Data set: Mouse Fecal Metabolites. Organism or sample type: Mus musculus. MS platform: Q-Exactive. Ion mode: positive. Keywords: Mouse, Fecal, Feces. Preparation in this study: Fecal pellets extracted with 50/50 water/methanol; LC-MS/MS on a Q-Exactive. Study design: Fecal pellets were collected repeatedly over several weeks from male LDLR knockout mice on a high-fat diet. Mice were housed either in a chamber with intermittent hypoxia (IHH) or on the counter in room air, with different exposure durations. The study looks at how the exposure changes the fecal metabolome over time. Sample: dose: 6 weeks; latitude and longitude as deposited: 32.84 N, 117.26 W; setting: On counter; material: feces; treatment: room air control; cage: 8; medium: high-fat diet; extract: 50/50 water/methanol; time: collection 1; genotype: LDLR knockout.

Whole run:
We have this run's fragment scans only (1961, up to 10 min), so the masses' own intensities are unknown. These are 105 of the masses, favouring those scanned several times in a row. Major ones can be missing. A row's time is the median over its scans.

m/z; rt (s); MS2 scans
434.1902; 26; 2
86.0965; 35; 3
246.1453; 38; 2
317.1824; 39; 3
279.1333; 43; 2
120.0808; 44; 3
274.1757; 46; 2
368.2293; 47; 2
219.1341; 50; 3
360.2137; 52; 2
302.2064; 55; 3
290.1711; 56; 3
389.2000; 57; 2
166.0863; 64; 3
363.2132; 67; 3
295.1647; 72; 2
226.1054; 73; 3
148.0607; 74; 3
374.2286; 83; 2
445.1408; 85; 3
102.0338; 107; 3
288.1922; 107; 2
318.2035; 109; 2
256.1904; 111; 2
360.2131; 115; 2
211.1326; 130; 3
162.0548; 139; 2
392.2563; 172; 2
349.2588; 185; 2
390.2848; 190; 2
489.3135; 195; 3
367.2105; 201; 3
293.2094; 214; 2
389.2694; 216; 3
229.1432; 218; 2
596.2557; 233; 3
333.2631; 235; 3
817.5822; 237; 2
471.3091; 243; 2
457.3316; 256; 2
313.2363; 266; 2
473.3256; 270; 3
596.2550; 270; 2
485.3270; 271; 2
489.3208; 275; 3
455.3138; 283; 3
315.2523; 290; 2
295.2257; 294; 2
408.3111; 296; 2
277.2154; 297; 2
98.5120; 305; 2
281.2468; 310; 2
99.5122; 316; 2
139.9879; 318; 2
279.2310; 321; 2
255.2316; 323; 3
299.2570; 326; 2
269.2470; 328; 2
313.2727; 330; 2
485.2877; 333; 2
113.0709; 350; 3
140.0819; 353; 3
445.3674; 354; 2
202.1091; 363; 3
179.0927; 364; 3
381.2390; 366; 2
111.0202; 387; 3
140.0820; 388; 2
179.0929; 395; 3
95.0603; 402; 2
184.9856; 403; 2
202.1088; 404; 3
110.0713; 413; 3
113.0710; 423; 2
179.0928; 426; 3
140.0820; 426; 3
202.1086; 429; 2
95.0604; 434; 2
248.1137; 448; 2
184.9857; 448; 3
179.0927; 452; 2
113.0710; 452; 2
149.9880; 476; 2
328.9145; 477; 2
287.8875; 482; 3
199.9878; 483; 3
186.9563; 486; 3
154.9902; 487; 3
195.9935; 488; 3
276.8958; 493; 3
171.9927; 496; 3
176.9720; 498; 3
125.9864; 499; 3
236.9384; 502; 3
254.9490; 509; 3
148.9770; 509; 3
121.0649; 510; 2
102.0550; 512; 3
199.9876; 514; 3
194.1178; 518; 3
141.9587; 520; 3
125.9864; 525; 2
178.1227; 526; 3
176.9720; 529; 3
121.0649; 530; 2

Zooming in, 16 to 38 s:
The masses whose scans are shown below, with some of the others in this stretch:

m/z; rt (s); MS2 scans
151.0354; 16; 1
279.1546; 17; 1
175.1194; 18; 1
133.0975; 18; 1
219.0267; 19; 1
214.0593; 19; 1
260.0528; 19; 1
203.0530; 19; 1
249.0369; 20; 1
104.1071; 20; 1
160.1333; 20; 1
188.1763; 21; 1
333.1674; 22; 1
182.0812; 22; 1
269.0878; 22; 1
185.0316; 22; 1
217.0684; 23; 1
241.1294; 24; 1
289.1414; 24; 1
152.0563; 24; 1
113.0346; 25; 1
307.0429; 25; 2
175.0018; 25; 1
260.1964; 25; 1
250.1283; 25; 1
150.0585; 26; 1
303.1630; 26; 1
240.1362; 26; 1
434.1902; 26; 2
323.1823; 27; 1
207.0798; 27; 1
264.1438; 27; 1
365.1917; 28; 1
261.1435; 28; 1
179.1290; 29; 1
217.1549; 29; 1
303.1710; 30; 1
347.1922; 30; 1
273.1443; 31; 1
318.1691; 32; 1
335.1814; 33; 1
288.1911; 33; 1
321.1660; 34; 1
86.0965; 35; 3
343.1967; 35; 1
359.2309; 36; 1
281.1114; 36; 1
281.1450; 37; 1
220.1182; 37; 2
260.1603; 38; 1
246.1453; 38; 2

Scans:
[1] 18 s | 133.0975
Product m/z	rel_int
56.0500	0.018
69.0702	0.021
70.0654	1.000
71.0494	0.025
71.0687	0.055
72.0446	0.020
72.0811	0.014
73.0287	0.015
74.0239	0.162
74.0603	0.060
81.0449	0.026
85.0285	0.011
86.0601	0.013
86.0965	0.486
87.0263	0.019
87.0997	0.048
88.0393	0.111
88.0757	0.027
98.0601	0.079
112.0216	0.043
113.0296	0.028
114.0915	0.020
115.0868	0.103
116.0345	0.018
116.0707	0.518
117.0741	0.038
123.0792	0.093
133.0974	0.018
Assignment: The ion is C5H13N2O2+. Likely class: Carboxylic acids and derivatives.
Assigned peaks:
  m/z 70.0654 C4H8N+ loss of CH5NO2
  m/z 74.0239 C2H4NO2+ loss of C3H9N
  m/z 74.0603 C3H8NO+ loss of C2H5NO
  m/z 88.0393 C3H6NO2+ loss of C2H7N
  m/z 98.0601 C5H8NO+ loss of H2O + NH3
  m/z 115.0868 C5H11N2O+ loss of H2O
  m/z 116.0707 C5H10NO2+ loss of NH3
  m/z 133.0974 C5H13N2O2+ precursor

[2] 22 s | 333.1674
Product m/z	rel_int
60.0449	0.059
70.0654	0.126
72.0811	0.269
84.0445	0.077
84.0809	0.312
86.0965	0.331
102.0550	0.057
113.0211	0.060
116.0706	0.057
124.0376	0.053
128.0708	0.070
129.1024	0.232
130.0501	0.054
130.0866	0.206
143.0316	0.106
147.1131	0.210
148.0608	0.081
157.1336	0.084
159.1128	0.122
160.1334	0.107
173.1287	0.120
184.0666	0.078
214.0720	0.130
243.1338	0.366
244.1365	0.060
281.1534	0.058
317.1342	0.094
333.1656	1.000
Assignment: Mass differences fit C8H13NO5 to 130.0866. Small ions: 130.0501 C5H8NO3+, 116.0706 C5H10NO2+, 102.0550 C4H8NO2+, 86.0965 C5H12N+, 84.0809 C5H10N+, 84.0445 C4H6NO+, 72.0811 C4H10N+, 70.0654 C4H8N+, 60.0449 C2H6NO+. Possible markers: 86.0965 (leucine or isoleucine immonium), 84.0809 (lysine or pipecolate immonium), 84.0445 (glutamate or glutamine fragment).

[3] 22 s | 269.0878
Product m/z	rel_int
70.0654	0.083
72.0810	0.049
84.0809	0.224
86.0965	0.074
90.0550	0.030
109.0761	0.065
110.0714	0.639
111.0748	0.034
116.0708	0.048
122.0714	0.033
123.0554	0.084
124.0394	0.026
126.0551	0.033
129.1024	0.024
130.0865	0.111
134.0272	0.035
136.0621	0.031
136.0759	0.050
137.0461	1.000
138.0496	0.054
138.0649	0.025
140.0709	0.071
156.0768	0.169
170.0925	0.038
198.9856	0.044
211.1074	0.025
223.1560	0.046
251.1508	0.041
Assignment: Tentatively Allopurinol riboside, OCC1OC(n2ncc3c(O)ncnc32)C(O)C1O (C10H12N4O5, [M+H]+). Likely class: Purine nucleosides.
Candidates for C10H12N4O5 [M+H]+, with the chance of each:
  Allopurinol riboside, OCC1OC(n2ncc3c(O)ncnc32)C(O)C1O, p=69%
  Inosine, O=c1nc[nH]c2c1ncn2C1OC(CO)C(O)C1O, p=20%
  not listed, p=11%
Assigned peaks:
  m/z 70.0654 C4H8N+
  m/z 72.0810 C4H10N+
  m/z 84.0809 C5H10N+
  m/z 109.0761 C6H9N2+
  m/z 110.0714 C5H8N3+
  m/z 116.0708 C5H10NO2+
  m/z 123.0554 C6H7N2O+
  m/z 136.0759 C8H10NO+
  m/z 137.0461 C5H5N4O+
  m/z 140.0709 C7H10NO2+
  m/z 156.0768 C6H10N3O2+

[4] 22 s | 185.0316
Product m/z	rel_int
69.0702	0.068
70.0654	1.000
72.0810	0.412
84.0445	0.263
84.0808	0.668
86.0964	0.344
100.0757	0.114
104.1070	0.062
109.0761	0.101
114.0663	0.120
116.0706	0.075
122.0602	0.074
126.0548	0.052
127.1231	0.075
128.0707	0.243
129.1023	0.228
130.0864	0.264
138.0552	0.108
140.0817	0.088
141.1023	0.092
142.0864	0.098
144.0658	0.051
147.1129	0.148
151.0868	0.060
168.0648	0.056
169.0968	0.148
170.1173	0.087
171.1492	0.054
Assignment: No confident match or formula.

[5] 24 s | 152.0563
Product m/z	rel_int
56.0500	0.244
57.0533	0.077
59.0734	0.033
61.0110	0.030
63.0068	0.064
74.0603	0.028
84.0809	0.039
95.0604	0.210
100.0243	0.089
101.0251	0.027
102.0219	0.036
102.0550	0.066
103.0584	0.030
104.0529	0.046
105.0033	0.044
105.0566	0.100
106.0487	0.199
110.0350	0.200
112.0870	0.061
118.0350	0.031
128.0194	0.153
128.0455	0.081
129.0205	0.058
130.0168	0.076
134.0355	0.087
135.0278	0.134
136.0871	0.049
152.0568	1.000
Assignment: The ion is C5H6N5O+.

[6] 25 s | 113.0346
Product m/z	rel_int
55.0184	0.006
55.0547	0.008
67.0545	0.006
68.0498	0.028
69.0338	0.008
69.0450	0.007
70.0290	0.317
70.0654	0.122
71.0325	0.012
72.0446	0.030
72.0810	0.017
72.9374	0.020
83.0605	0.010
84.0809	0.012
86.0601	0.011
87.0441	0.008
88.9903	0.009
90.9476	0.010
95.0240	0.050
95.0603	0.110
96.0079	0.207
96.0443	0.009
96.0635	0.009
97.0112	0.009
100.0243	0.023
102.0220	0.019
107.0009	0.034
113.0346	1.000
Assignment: Ion C4H5N2O2+, likely [M+H]+ of C4H4N2O2; structure open.
Candidates for C4H4N2O2 [M+H]+, with the chance of each:
  Uracil, O=c1cc[nH]c(=O)[nH]1, p=35%
  4-iminooxazin-3-one, N=c1cco[nH]c1=O, p=5%
  not listed, p=60%
Assigned peaks:
  m/z 70.0290 C3H4NO+ loss of HNCO
  m/z 95.0240 C4H3N2O+ loss of H2O
  m/z 96.0079 C4H2NO2+ loss of NH3
  m/z 113.0346 C4H5N2O2+ precursor

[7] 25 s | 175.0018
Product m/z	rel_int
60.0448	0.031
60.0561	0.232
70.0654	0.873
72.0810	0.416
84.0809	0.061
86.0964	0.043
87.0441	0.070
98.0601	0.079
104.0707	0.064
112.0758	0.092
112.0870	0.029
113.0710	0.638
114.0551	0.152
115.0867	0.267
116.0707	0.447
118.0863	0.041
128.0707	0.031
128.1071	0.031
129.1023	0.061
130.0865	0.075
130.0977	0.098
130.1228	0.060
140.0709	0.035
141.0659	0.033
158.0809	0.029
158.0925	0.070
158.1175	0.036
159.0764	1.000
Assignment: Unassigned.

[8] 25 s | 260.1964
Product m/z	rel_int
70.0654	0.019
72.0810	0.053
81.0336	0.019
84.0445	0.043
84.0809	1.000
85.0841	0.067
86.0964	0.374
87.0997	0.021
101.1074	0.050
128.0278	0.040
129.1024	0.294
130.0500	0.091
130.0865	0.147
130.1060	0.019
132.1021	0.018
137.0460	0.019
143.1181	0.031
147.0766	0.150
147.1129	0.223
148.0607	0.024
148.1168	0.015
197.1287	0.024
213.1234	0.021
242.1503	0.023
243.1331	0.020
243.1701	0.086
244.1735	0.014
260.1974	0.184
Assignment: Ion C12H26N3O3+, likely [M+H]+ of C12H25N3O3; structure open. Likely class: Carboxylic acids and derivatives.
Candidates for C12H25N3O3 [M+H]+, with the chance of each:
  Lysyl-Isoleucine, CCC(C)C(NC(=O)C(N)CCCCN)C(=O)O, p=9%
  isoleucyl-lysine, CCC(C)C(N)C(=O)NC(CCCCN)C(=O)O, p=5%
  H-Lys-Leu-OH, CC(C)CC(NC(=O)C(N)CCCCN)C(=O)O, p=5%
  6-amino-2-(2-aminohexanoylamino)hexanoic acid, CCCCC(N)C(=O)NC(CCCCN)C(=O)O, p=3%
  not listed, p=78%
Assigned peaks:
  m/z 72.0810 C4H10N+
  m/z 84.0445 C4H6NO+
  m/z 84.0809 C5H10N+
  m/z 86.0964 C5H12N+
  m/z 101.1074 C5H13N2+
  m/z 129.1024 C6H13N2O+
  m/z 130.0500 C5H8NO3+
  m/z 130.0865 C6H12NO2+
  m/z 147.0766 C5H11N2O3+
  m/z 147.1129 C6H15N2O2+
  m/z 243.1701 C12H23N2O3+ loss of NH3
  m/z 260.1974 C12H26N3O3+ precursor

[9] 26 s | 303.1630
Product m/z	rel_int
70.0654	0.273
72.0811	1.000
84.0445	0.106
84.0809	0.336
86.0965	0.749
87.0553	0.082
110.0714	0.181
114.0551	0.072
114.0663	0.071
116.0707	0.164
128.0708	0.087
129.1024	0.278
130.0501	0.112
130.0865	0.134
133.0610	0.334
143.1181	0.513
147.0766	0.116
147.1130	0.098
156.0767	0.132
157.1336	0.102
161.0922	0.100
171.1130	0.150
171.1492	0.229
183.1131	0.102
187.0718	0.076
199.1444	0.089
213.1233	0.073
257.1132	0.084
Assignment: Small ions: 116.0707 C5H10NO2+, 87.0553 C3H7N2O+, 86.0965 C5H12N+, 84.0809 C5H10N+, 84.0445 C4H6NO+, 72.0811 C4H10N+, 70.0654 C4H8N+. Possible markers: 86.0965 (leucine or isoleucine immonium), 84.0809 (lysine or pipecolate immonium), 70.0654 (proline immonium).

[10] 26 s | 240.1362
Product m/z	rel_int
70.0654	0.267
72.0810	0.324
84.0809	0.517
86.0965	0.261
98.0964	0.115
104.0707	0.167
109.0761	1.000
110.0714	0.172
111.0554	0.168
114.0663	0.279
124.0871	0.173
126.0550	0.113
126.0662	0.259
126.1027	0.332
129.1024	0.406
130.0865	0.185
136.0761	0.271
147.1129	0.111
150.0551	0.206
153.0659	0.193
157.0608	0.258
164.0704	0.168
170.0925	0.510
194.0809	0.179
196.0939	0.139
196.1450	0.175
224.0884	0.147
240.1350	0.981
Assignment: Ion C11H18N3O3+, likely [M+H]+ of C11H17N3O3; structure open. Likely class: Carboxylic acids and derivatives.
Candidates for C11H17N3O3 [M+H]+, with the chance of each:
  CCCC(=O)NC(Cc1cncn1C)C(=O)O (in silico), p=22%
  not listed, p=78%
Assigned peaks:
  m/z 70.0654 C4H8N+
  m/z 72.0810 C4H10N+
  m/z 84.0809 C5H10N+
  m/z 86.0965 C5H12N+
  m/z 98.0964 C6H12N+
  m/z 104.0707 C4H10NO2+
  m/z 109.0761 C6H9N2+
  m/z 110.0714 C5H8N3+
  m/z 111.0554 C5H7N2O+
  m/z 114.0663 C4H8N3O+
  m/z 124.0871 C6H10N3+
  m/z 126.0550 C6H8NO2+
  m/z 126.0662 C5H8N3O+
  m/z 126.1027 C6H12N3+
  m/z 129.1024 C6H13N2O+
  m/z 130.0865 C6H12NO2+
  m/z 136.0761 C8H10NO+
  m/z 147.1129 C6H15N2O2+ loss of C5H3NO
  m/z 150.0551 C8H8NO2+ loss of C3H10N2O
  m/z 153.0659 C7H9N2O2+ loss of C4H9NO
  m/z 157.0608 C6H9N2O3+ loss of C5H9N
  m/z 164.0704 C9H10NO2+ loss of C2H8N2O
  m/z 170.0925 C7H12N3O2+ loss of C4H6O
  m/z 194.0809 C10H12NO3+ loss of CH6N2
  m/z 196.1450 C10H18N3O+ loss of CO2
  m/z 240.1350 C11H18N3O3+ precursor

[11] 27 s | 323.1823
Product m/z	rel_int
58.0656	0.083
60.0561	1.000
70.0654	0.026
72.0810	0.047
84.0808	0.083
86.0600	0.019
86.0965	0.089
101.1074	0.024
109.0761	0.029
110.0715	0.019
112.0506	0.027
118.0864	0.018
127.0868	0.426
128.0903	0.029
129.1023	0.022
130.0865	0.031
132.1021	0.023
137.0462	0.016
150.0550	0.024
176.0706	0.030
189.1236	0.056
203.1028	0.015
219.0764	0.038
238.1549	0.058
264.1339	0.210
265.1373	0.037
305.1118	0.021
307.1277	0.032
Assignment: Ion formula probably C14H23N6O3+.
Assigned peaks:
  m/z 58.0656 C3H8N+
  m/z 72.0810 C4H10N+
  m/z 84.0808 C5H10N+
  m/z 86.0965 C5H12N+
  m/z 127.0868 C6H11N2O+
  m/z 189.1236 C8H17N2O3+
  m/z 238.1549 C12H20N3O2+ loss of C2H3N3O
  m/z 264.1339 C13H18N3O3+ loss of CH5N3

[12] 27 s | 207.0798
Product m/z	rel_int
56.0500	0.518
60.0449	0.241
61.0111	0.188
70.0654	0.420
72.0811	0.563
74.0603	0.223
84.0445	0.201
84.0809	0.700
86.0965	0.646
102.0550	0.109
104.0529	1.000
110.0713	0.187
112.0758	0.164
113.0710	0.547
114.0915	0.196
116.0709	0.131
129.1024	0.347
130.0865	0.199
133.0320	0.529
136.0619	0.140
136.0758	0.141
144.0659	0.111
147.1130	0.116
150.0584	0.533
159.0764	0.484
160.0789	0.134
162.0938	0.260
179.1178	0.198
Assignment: Ion formula probably C7H15N2O3S+. The call may need more than this one scan.
Candidates for C7H14N2O3S [M+H]+, with the chance of each:
  Glycylmethionine, CSCCC(NC(=O)CN)C(=O)O, p=43%
  not listed, p=57%
Assigned peaks:
  m/z 56.0500 C3H6N+
  m/z 60.0449 C2H6NO+
  m/z 61.0111 C2H5S+
  m/z 70.0654 C4H8N+
  m/z 72.0811 C4H10N+
  m/z 74.0603 C3H8NO+
  m/z 84.0445 C4H6NO+
  m/z 84.0809 C5H10N+
  m/z 86.0965 C5H12N+
  m/z 102.0550 C4H8NO2+
  m/z 104.0529 C4H10NS+
  m/z 112.0758 C6H10NO+ loss of CH5NO2S
  m/z 113.0710 C5H9N2O+ loss of C2H6O2S
  m/z 114.0915 C6H12NO+ loss of CH3NO2S
  m/z 116.0709 C5H10NO2+ loss of C2H5NOS
  m/z 129.1024 C6H13N2O+ loss of CH2O2S
  m/z 130.0865 C6H12NO2+ loss of CH3NOS
  m/z 133.0320 C5H9O2S+ loss of C2H6N2O
  m/z 144.0659 C6H10NO3+ loss of CH5NS
  m/z 147.1130 C6H15N2O2+ loss of COS
  m/z 150.0584 C5H12NO2S+ loss of C2H3NO
  m/z 159.0764 C6H11N2O3+ loss of CH4S

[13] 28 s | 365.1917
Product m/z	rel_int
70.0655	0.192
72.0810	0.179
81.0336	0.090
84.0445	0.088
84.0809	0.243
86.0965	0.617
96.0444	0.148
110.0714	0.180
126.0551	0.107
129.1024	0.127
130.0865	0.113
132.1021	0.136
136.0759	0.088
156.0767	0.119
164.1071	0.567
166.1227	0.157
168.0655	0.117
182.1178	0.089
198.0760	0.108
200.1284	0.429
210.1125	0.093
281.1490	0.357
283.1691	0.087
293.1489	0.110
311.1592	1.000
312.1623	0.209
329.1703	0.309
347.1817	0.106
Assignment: Ion C15H29N2O8+, likely [M+H]+ of C15H28N2O8; structure open.
Assigned peaks:
  m/z 70.0655 C4H8N+
  m/z 72.0810 C4H10N+
  m/z 81.0336 C5H5O+
  m/z 84.0445 C4H6NO+
  m/z 84.0809 C5H10N+
  m/z 86.0965 C5H12N+
  m/z 96.0444 C5H6NO+
  m/z 126.0551 C6H8NO2+
  m/z 129.1024 C6H13N2O+
  m/z 130.0865 C6H12NO2+
  m/z 132.1021 C6H14NO2+
  m/z 136.0759 C8H10NO+
  m/z 164.1071 C10H14NO+
  m/z 166.1227 C10H16NO+
  m/z 168.0655 C8H10NO3+
  m/z 182.1178 C10H16NO2+
  m/z 198.0760 C9H12NO4+
  m/z 200.1284 C10H18NO3+
  m/z 281.1490 C14H21N2O4+
  m/z 293.1489 C15H21N2O4+
  m/z 311.1592 C15H23N2O5+ loss of 3 H2O
  m/z 329.1703 C15H25N2O6+ loss of 2 H2O
  m/z 347.1817 C15H27N2O7+ loss of H2O

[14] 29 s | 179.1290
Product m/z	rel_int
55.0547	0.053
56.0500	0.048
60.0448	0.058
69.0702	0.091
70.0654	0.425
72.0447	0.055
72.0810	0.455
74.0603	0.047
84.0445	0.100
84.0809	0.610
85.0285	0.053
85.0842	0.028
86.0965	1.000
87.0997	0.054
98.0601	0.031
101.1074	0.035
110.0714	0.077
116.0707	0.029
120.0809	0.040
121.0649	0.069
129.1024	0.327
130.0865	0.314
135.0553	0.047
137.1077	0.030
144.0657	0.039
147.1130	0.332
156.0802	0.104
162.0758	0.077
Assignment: Ion formula probably C9H15N4+. The call may need more than this one scan.
Assigned peaks:
  m/z 55.0547 C4H7+
  m/z 56.0500 C3H6N+
  m/z 69.0702 C5H9+
  m/z 70.0654 C4H8N+
  m/z 72.0810 C4H10N+
  m/z 84.0809 C5H10N+ loss of C4H5N3
  m/z 86.0965 C5H12N+ loss of C4H3N3
  m/z 110.0714 C5H8N3+ loss of C4H7N
  m/z 120.0809 C8H10N+ loss of CH5N3

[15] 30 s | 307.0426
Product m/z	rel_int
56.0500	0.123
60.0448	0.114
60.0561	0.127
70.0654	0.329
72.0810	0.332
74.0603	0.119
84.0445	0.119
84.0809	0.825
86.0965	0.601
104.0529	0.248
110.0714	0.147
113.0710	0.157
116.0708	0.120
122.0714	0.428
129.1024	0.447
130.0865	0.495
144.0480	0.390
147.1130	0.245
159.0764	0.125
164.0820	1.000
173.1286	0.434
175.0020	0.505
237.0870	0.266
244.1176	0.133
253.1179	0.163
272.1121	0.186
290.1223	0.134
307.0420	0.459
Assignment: Comes out with scan 3, and the two masses fit one molecule, C10H12N4O5, as [M+H]+ there and [M+K]+ here. Going by this scan only: Mass differences fit C5H8O4 to 175.0020. Small ions: 116.0708 C5H10NO2+, 113.0710 C5H9N2O+, 86.0965 C5H12N+, 84.0809 C5H10N+, 84.0445 C4H6NO+, 74.0603 C3H8NO+, 72.0810 C4H10N+, 70.0654 C4H8N+, 60.0448 C2H6NO+, 56.0500 C3H6N+. Possible markers: 86.0965 (leucine or isoleucine immonium), 84.0809 (lysine or pipecolate immonium), 70.0654 (proline immonium).

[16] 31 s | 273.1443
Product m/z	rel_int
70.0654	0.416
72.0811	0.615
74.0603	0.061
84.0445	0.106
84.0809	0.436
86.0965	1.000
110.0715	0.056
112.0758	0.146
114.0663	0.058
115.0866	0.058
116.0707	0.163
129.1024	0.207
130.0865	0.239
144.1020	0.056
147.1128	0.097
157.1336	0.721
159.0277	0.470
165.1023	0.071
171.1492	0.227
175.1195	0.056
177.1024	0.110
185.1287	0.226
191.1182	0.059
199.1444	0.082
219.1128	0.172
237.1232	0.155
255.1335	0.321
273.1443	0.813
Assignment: Ion formula probably C12H21N2O5+.
Candidates for C12H20N2O5 [M+H]+, with the chance of each:
  NCCCCC(NC(=O)CC=CCC(=O)O)C(=O)O (in silico), p=12%
  NC(CCCCC(=O)O)C(=O)N1CCCC1C(=O)O, p=7%
  not listed, p=81%
Assigned peaks:
  m/z 70.0654 C4H8N+
  m/z 72.0811 C4H10N+
  m/z 74.0603 C3H8NO+
  m/z 84.0445 C4H6NO+
  m/z 84.0809 C5H10N+
  m/z 86.0965 C5H12N+
  m/z 112.0758 C6H10NO+
  m/z 115.0866 C5H11N2O+
  m/z 116.0707 C5H10NO2+
  m/z 129.1024 C6H13N2O+
  m/z 130.0865 C6H12NO2+
  m/z 144.1020 C7H14NO2+
  m/z 147.1128 C6H15N2O2+
  m/z 157.1336 C8H17N2O+
  m/z 159.0277 C6H7O5+
  m/z 165.1023 C9H13N2O+
  m/z 171.1492 C9H19N2O+
  m/z 177.1024 C10H13N2O+
  m/z 185.1287 C9H17N2O2+ loss of C3H4O3
  m/z 191.1182 C11H15N2O+
  m/z 199.1444 C10H19N2O2+ loss of C2H2O3
  m/z 219.1128 C12H15N2O2+ loss of 3 H2O
  m/z 237.1232 C12H17N2O3+ loss of 2 H2O
  m/z 255.1335 C12H19N2O4+ loss of H2O
  m/z 273.1443 C12H21N2O5+ precursor

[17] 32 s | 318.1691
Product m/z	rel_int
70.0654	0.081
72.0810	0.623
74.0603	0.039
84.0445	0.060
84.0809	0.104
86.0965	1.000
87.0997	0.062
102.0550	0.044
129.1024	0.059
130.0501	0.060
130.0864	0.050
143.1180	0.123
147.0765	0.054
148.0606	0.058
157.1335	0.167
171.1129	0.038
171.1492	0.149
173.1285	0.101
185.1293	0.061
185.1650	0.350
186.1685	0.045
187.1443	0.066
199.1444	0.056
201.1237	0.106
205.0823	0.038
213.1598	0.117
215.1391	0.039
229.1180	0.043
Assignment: Small ions: 130.0501 C5H8NO3+, 86.0965 C5H12N+, 84.0809 C5H10N+, 84.0445 C4H6NO+, 72.0810 C4H10N+, 70.0654 C4H8N+. Possible markers: 86.0965 (leucine or isoleucine immonium).

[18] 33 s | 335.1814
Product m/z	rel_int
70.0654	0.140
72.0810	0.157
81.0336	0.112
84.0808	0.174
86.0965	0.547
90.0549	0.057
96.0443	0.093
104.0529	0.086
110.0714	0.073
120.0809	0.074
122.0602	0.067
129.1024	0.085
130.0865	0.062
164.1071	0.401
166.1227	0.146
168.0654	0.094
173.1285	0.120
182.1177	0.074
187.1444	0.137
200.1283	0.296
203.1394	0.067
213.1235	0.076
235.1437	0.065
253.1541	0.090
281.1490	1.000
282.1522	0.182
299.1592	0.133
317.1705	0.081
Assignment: Ranked ion formulas (unconfirmed): C14H27N2O7+ 0.64. If right, neutral C14H26N2O7, [M+H]+. If C14H27N2O7+: assigned product ions: 317.1705 C14H25N2O6+, 299.1592 C14H23N2O5+, 281.1490 C14H21N2O4+, 253.1541 C13H21N2O3+, 235.1437 C13H19N2O2+, 213.1235 C10H17N2O3+, 203.1394 C9H19N2O3+, 200.1283 C10H18NO3+, 187.1444 C9H19N2O2+, 182.1177 C10H16NO2+, 173.1285 C8H17N2O2+, 168.0654 C8H10NO3+, 166.1227 C10H16NO+, 164.1071 C10H14NO+, 130.0865 C6H12NO2+, 129.1024 C6H13N2O+, 122.0602 C7H8NO+, 120.0809 C8H10N+, 96.0443 C5H6NO+, 90.0549 C3H8NO2+, 86.0965 C5H12N+, 84.0808 C5H10N+, 81.0336 C5H5O+, 72.0810 C4H10N+, 70.0654 C4H8N+. Mass differences fit 2 H2O to 299.1592, 3 H2O to 281.1490, C6H10O5 to 173.1285.

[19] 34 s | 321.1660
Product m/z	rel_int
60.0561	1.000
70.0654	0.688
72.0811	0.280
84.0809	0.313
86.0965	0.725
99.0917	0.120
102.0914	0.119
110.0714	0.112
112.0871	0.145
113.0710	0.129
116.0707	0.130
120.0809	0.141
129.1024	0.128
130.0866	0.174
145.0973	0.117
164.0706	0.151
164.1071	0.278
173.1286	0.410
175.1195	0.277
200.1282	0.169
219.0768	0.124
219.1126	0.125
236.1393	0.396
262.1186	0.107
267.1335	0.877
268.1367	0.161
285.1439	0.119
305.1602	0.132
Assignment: Ranked ion formulas (unconfirmed): C13H25N2O7+ 0.74. If right, neutral C13H24N2O7, [M+H]+. If C13H25N2O7+: assigned product ions: 285.1439 C13H21N2O5+, 267.1335 C13H19N2O4+, 219.1126 C12H15N2O2+, 219.0768 C11H11N2O3+, 200.1282 C10H18NO3+, 173.1286 C8H17N2O2+, 164.1071 C10H14NO+, 164.0706 C9H10NO2+, 145.0973 C6H13N2O2+, 130.0866 C6H12NO2+, 129.1024 C6H13N2O+, 120.0809 C8H10N+, 116.0707 C5H10NO2+, 113.0710 C5H9N2O+, 102.0914 C5H12NO+, 99.0917 C5H11N2+, 86.0965 C5H12N+, 84.0809 C5H10N+, 72.0811 C4H10N+, 70.0654 C4H8N+. Mass differences fit 2 H2O to 285.1439, 3 H2O to 267.1335.

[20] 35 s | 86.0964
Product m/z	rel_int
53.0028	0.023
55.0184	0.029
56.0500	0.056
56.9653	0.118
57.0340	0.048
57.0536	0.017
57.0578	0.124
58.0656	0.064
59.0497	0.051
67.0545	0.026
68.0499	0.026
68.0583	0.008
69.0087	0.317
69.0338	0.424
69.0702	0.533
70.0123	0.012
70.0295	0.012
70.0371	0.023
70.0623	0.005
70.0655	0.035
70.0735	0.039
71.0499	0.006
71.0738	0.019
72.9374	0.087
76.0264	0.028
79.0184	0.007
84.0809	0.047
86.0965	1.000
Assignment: Ion C5H12N+, likely [M+H]+ of C5H11N; structure open.

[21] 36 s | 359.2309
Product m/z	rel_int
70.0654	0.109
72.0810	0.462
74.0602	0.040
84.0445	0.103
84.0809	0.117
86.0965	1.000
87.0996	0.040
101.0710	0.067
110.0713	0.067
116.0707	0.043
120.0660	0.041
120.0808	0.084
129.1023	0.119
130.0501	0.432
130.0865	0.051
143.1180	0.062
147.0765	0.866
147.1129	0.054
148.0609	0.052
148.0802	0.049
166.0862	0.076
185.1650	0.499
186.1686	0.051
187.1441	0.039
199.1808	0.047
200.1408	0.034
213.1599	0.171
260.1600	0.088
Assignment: Ion C16H31N4O5+, likely [M+H]+ of C16H30N4O5; structure open. Likely class: Polypeptides.
Candidates for C16H30N4O5 [M+H]+, with the chance of each:
  Val-Leu-Gln, CC(C)CC(NC(=O)C(N)C(C)C)C(=O)NC(CCC(N)=O)C(=O)O, p=21%
  Val-Ile-Gln, CCC(C)C(NC(=O)C(N)C(C)C)C(=O)NC(CCC(N)=O)C(=O)O, p=12%
  not listed, p=67%
Assigned peaks:
  m/z 70.0654 C4H8N+
  m/z 72.0810 C4H10N+
  m/z 84.0445 C4H6NO+
  m/z 84.0809 C5H10N+
  m/z 86.0965 C5H12N+
  m/z 101.0710 C4H9N2O+
  m/z 110.0713 C5H8N3+
  m/z 116.0707 C5H10NO2+
  m/z 120.0660 C4H10NO3+
  m/z 120.0808 C8H10N+
  m/z 129.1023 C6H13N2O+
  m/z 130.0501 C5H8NO3+
  m/z 130.0865 C6H12NO2+
  m/z 143.1180 C7H15N2O+
  m/z 147.0765 C5H11N2O3+
  m/z 147.1129 C6H15N2O2+
  m/z 148.0609 C5H10NO4+
  m/z 166.0862 C9H12NO2+
  m/z 185.1650 C10H21N2O+
  m/z 199.1808 C11H23N2O+
  m/z 213.1599 C11H21N2O2+
  m/z 260.1600 C11H22N3O4+ loss of C5H9NO

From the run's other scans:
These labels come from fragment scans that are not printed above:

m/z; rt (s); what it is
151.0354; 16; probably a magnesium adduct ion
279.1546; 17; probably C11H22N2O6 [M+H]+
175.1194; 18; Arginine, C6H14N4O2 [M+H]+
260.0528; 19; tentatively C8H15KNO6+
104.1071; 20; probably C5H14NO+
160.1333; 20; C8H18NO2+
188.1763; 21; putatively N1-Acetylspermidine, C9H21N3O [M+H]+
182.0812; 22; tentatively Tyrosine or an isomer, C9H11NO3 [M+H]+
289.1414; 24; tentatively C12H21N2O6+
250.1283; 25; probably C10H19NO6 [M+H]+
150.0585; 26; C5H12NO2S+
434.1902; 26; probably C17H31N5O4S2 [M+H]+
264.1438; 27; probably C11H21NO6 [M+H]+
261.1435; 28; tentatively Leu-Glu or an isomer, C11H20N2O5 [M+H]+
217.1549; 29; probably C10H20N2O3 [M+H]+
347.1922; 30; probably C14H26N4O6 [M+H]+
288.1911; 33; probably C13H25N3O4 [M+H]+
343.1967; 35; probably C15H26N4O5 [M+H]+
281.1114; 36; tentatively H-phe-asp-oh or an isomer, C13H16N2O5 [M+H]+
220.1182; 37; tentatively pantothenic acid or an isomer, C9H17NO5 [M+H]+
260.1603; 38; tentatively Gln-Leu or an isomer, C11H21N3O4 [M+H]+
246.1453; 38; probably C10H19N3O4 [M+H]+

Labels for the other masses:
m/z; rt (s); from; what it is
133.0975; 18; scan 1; C5H13N2O2+
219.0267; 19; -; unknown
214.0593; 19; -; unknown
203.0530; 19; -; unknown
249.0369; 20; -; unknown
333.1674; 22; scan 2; unknown
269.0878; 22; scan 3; tentatively Allopurinol riboside, C10H12N4O5 [M+H]+
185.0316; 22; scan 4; unknown
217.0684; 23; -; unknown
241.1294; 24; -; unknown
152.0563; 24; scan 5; probably C5H6N5O+
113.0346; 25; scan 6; probably C4H4N2O2 [M+H]+
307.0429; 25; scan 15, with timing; probably [M+K]+ of the molecule that gives 269.0878 (tentatively Allopurinol riboside)
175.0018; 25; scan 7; unknown
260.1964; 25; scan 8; probably C12H25N3O3 [M+H]+
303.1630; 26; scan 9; unknown
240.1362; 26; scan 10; probably C11H17N3O3 [M+H]+
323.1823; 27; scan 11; tentatively C14H23N6O3+
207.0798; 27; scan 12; tentatively C7H15N2O3S+
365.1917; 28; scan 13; probably C15H28N2O8 [M+H]+
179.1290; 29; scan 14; tentatively C9H15N4+
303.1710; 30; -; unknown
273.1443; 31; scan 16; tentatively C12H21N2O5+
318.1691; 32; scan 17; unknown
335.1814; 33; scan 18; unknown
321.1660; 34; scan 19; unknown
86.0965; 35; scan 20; probably C5H11N [M+H]+
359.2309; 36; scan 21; probably C16H30N4O5 [M+H]+
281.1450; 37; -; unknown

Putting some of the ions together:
- At 22 s, 2 masses probably come from one molecule, tentatively Allopurinol riboside (C10H12N4O5): 269.0878 [M+H]+ and 307.0429 [M+K]+.